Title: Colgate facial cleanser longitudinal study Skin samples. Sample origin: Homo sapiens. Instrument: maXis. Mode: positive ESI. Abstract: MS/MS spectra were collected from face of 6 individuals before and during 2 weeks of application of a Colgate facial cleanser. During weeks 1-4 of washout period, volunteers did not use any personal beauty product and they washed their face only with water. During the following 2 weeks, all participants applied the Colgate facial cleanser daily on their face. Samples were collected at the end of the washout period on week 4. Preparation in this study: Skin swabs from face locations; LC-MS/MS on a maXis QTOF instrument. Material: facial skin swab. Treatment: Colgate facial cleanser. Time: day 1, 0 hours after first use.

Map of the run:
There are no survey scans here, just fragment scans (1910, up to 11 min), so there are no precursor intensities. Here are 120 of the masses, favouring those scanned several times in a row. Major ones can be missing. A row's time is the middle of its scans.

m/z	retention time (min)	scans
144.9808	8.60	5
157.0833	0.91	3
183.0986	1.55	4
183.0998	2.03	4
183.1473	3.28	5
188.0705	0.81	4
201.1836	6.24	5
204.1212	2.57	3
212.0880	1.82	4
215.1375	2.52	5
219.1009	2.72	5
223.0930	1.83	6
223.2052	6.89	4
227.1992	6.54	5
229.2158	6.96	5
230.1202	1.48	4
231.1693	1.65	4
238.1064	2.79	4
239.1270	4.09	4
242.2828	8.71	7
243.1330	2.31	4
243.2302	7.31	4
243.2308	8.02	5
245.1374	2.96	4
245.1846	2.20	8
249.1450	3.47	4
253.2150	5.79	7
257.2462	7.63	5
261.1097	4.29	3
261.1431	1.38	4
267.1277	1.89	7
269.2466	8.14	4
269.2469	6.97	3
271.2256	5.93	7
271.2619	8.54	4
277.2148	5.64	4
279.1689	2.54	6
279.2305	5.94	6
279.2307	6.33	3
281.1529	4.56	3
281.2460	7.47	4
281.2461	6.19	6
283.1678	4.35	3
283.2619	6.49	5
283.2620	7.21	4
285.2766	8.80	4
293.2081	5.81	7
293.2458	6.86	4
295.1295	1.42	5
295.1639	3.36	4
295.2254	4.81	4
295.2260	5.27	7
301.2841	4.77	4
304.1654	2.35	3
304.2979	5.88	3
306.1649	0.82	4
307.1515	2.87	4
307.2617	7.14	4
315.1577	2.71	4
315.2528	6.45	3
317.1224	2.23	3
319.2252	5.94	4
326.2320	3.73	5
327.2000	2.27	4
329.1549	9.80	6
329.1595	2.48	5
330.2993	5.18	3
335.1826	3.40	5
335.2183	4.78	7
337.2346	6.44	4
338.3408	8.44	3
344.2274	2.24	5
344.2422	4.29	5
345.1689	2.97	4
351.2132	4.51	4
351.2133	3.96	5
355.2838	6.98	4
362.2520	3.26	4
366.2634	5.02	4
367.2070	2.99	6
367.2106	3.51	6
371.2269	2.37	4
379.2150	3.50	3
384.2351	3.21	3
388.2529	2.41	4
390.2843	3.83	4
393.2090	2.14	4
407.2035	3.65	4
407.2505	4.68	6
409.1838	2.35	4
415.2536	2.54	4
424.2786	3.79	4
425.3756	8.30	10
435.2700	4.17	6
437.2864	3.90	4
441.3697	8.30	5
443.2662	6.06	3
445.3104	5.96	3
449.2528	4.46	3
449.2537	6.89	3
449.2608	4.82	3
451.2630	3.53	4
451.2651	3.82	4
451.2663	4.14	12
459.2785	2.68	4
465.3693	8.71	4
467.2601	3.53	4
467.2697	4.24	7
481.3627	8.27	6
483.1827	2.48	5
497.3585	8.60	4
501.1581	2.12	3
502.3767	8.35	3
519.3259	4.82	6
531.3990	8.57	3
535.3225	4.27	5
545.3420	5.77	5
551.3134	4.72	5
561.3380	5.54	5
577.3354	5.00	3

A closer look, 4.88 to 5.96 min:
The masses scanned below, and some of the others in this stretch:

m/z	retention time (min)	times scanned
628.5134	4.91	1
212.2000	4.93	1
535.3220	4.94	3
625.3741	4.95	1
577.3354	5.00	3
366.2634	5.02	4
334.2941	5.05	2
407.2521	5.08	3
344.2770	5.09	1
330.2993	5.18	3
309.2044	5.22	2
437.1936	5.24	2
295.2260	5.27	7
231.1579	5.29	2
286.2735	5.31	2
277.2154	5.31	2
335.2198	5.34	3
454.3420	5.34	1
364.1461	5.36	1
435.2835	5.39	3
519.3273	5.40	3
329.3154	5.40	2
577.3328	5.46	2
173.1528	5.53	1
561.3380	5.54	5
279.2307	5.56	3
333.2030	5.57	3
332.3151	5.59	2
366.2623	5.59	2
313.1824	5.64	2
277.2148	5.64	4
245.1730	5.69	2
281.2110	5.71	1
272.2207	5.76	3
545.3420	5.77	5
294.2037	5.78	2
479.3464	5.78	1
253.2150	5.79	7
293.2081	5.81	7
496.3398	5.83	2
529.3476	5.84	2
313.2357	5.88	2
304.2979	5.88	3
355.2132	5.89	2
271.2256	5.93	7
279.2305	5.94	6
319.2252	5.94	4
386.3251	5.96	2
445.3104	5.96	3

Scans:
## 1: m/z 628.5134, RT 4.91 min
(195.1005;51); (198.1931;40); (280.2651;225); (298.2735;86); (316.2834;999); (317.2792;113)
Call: Ion formula probably C36H70NO7+. Estimated probability 0.65.
Peak formulas, by exact mass:
195.1005: C11H15O3+
280.2651: C18H34NO+
298.2735: C18H36NO2+
316.2834: C18H38NO3+

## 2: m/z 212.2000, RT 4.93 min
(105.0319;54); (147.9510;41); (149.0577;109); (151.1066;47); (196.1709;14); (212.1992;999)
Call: Ion formula probably C13H26NO+.

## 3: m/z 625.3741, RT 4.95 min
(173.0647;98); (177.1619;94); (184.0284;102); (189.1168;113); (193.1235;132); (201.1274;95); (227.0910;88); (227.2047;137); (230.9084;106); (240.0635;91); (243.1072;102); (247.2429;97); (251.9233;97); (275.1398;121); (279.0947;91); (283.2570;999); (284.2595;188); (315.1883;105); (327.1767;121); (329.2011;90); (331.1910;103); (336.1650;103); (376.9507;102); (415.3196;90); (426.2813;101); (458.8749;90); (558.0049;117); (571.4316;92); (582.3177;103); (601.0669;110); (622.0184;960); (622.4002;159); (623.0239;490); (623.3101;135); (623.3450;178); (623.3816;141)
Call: Ion formula probably C30H57O13+. This scan alone may not settle the call. Some main peaks are unassigned, so the spectrum may be mixed.

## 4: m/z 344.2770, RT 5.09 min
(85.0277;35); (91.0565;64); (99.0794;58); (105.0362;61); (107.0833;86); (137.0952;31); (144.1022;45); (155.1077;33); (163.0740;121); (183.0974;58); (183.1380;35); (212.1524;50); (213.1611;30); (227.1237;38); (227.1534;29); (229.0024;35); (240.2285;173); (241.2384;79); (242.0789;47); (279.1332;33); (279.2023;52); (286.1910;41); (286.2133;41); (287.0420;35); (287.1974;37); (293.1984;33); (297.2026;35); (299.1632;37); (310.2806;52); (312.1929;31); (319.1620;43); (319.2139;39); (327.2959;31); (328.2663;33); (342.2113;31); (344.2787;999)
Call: Ion formula probably C19H38NO4+. This scan alone may not settle the call.

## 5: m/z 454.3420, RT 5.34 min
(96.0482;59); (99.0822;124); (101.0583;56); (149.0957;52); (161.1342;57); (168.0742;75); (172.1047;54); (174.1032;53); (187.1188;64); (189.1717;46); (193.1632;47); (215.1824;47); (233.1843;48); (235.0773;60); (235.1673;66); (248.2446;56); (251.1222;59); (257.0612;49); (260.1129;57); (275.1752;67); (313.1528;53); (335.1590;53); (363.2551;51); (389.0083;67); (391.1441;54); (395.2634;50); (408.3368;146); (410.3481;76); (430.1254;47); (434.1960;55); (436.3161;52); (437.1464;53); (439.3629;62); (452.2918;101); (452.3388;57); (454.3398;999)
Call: Ion formula probably C28H44N3O2+.

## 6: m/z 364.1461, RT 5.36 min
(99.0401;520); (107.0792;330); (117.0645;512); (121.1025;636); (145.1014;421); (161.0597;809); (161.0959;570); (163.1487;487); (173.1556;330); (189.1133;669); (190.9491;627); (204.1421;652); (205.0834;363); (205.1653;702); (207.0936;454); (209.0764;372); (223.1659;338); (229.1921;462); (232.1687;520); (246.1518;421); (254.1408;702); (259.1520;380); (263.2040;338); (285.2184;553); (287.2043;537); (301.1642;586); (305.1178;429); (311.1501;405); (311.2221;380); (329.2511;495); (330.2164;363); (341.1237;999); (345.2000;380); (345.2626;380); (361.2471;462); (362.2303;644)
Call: Fragments with one fitting formula: 163.1487 C12H19+, 145.1014 C11H13+, 117.0645 C4H9N2O2+.

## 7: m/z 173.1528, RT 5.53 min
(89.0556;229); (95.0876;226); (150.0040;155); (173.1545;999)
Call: Ion C10H21O2+, likely [M+H]+ of C10H20O2; structure open.

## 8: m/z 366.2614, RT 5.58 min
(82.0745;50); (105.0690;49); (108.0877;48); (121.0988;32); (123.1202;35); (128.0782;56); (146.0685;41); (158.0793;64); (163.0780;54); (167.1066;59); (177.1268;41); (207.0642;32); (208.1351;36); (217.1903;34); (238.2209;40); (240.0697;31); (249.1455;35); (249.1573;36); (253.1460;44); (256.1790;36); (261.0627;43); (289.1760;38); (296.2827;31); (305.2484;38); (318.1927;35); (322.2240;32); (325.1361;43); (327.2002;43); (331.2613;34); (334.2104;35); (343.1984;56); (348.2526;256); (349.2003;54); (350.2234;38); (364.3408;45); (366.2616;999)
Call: Ion formula probably C21H36NO4+. This scan alone may not settle the call.

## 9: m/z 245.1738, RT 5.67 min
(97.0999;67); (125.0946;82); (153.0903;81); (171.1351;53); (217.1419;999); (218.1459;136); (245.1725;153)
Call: Likely Diethyl azelate, CCOC(=O)CCCCCCCC(=O)OCC (C13H24O4, [M+H]+). Estimated probability 0.82. Likely class: Fatty Acyls.
Candidates for C13H24O4 [M+H]+, with the chance of each:
Diethyl azelate, CCOC(=O)CCCCCCCC(=O)OCC, p=0.82
other, p=0.18
Peak formulas, by exact mass:
97.0999: C7H13+
125.0946: C8H13O+
217.1419: C11H21O4+ (loss of C2H4)
245.1725: C13H25O4+ precursor

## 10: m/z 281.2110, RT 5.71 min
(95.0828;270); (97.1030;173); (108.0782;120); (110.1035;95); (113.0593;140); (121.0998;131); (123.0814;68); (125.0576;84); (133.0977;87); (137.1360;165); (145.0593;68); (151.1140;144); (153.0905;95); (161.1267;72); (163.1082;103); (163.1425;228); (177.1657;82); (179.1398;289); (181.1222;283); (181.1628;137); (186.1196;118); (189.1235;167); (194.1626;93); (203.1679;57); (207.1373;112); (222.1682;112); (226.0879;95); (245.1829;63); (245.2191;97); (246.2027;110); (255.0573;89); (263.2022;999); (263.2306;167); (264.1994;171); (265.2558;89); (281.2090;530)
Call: Tentatively the lipid FA 17:3;O (C17H28O3, [M+H]+).

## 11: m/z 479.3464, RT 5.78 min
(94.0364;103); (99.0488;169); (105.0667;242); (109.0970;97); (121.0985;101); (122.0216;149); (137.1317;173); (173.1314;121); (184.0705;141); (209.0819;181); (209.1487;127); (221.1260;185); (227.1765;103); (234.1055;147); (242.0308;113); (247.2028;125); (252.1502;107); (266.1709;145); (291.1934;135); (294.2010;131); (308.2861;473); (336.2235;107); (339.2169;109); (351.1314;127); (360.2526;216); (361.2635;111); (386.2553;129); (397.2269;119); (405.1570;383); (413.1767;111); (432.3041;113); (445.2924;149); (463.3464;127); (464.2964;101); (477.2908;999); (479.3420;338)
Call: Ion formula probably C24H51N2O5S+. This scan alone may not settle the call.

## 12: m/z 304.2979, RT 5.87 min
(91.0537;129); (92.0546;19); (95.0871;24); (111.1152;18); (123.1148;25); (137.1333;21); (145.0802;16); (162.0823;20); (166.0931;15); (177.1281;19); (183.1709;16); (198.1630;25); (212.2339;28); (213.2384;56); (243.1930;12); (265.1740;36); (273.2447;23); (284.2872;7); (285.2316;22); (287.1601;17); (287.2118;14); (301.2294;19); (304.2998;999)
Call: Ion formula probably C21H38N+.

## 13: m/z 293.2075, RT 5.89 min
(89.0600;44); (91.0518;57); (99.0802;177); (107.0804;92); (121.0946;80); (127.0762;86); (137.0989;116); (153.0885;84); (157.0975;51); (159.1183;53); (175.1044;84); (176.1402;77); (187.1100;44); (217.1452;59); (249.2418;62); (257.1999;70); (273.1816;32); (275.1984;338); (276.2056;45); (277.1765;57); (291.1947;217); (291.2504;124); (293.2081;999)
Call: Ion formula probably C16H30NaO3+. This ion alone may not settle the call. Estimated probability 0.87.
Peak formulas, by exact mass:
99.0802: C6H11O+
127.0762: C7H11O2+
153.0885: C7H14NaO2+
275.1984: C16H28NaO2+ (loss of H2O)
277.1765: C15H26NaO3+ (loss of CH4)
293.2081: C16H30NaO3+ precursor

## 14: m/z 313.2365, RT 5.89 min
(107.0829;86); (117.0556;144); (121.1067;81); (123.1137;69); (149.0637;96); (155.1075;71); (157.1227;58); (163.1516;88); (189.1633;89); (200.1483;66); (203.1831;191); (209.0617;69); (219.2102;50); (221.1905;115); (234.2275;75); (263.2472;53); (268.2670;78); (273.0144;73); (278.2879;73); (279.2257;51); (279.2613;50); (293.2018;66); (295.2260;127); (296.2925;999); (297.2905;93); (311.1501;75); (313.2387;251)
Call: Ion formula probably C18H33O4+. Some main peaks are unassigned, so the spectrum may be mixed.

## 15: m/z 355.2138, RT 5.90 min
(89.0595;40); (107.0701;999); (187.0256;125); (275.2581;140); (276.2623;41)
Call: Likely 2-(2-dodecoxyethoxy)ethyl hydrogen sulfate, CCCCCCCCCCCCOCCOCCOS(=O)(=O)O or a close isomer (C16H34O6S, [M+H]+). Estimated probability 0.74. Likely class: Organic sulfuric acids and derivatives.
Peak formulas, by exact mass:
89.0595: C4H9O2+
107.0701: C4H11O3+
187.0256: C4H11O6S+
275.2581: C16H35O3+ (loss of SO3)

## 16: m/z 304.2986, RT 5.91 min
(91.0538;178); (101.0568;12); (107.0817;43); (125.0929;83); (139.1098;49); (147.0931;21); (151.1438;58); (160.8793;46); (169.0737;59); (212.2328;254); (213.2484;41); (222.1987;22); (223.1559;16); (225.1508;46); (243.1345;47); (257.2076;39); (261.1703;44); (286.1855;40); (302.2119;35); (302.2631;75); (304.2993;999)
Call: Ion formula C21H38N+; adduct and structure open.

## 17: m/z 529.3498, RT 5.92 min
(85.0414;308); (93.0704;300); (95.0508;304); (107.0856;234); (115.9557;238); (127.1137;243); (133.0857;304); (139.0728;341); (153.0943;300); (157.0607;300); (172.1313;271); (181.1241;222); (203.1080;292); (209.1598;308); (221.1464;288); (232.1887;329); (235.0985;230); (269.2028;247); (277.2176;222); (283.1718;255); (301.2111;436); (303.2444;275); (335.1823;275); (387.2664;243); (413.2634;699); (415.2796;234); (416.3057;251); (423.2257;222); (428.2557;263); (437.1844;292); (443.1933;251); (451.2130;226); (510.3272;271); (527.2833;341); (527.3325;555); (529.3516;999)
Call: Ion formula probably C30H50NaO6+.

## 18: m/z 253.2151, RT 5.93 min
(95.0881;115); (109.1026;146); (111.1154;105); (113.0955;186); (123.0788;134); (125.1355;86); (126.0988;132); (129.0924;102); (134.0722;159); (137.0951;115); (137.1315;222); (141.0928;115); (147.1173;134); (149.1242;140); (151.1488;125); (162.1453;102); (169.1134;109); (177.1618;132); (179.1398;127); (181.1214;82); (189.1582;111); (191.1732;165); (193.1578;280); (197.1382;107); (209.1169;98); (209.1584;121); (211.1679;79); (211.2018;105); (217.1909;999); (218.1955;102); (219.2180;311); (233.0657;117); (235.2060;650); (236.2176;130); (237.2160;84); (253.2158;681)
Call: Ion formula C16H29O2+; adduct and structure open.

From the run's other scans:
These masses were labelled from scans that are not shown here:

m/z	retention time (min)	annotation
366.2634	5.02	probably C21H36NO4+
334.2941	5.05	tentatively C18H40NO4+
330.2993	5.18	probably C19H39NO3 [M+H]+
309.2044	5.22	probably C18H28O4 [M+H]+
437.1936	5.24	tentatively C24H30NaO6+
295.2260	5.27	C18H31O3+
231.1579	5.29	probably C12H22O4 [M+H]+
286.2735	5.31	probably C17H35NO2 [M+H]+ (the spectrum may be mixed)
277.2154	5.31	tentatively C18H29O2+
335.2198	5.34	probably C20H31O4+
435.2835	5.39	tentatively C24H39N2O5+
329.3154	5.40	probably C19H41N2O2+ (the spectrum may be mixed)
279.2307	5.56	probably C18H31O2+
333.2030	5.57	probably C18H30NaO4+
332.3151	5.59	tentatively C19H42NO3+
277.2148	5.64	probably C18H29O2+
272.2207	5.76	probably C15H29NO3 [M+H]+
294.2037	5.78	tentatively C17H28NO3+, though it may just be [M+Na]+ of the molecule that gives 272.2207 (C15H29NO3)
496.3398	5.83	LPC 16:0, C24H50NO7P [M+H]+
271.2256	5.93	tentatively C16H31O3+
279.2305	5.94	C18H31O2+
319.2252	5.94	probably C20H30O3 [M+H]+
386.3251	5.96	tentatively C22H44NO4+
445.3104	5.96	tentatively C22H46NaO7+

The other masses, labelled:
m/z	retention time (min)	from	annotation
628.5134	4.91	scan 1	tentatively C36H70NO7+
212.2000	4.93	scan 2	tentatively C13H26NO+
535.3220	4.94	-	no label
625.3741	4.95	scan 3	tentatively C30H57O13+ (the spectrum may be mixed)
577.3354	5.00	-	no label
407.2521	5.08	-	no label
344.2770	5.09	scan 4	tentatively C19H38NO4+
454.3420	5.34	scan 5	tentatively C28H44N3O2+
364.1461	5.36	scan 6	no label
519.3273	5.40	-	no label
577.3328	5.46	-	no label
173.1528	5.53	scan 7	probably C10H20O2 [M+H]+
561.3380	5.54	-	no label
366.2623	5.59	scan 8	tentatively C21H36NO4+
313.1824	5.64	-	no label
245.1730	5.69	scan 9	likely Diethyl azelate, C13H24O4 [M+H]+, usually a lab contaminant
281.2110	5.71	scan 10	tentatively FA 17:3;O, C17H28O3 [M+H]+
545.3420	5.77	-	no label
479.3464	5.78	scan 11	tentatively C24H51N2O5S+
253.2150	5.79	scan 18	probably C16H29O2+
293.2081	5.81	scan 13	tentatively C16H30NaO3+
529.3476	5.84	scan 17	tentatively C30H50NaO6+
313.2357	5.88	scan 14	tentatively C18H33O4+ (the spectrum may be mixed)
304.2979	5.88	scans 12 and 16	tentatively C21H38N+
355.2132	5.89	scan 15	likely 2-(2-dodecoxyethoxy)ethyl hydrogen sulfate or an isomer, C16H34O6S [M+H]+, usually a lab contaminant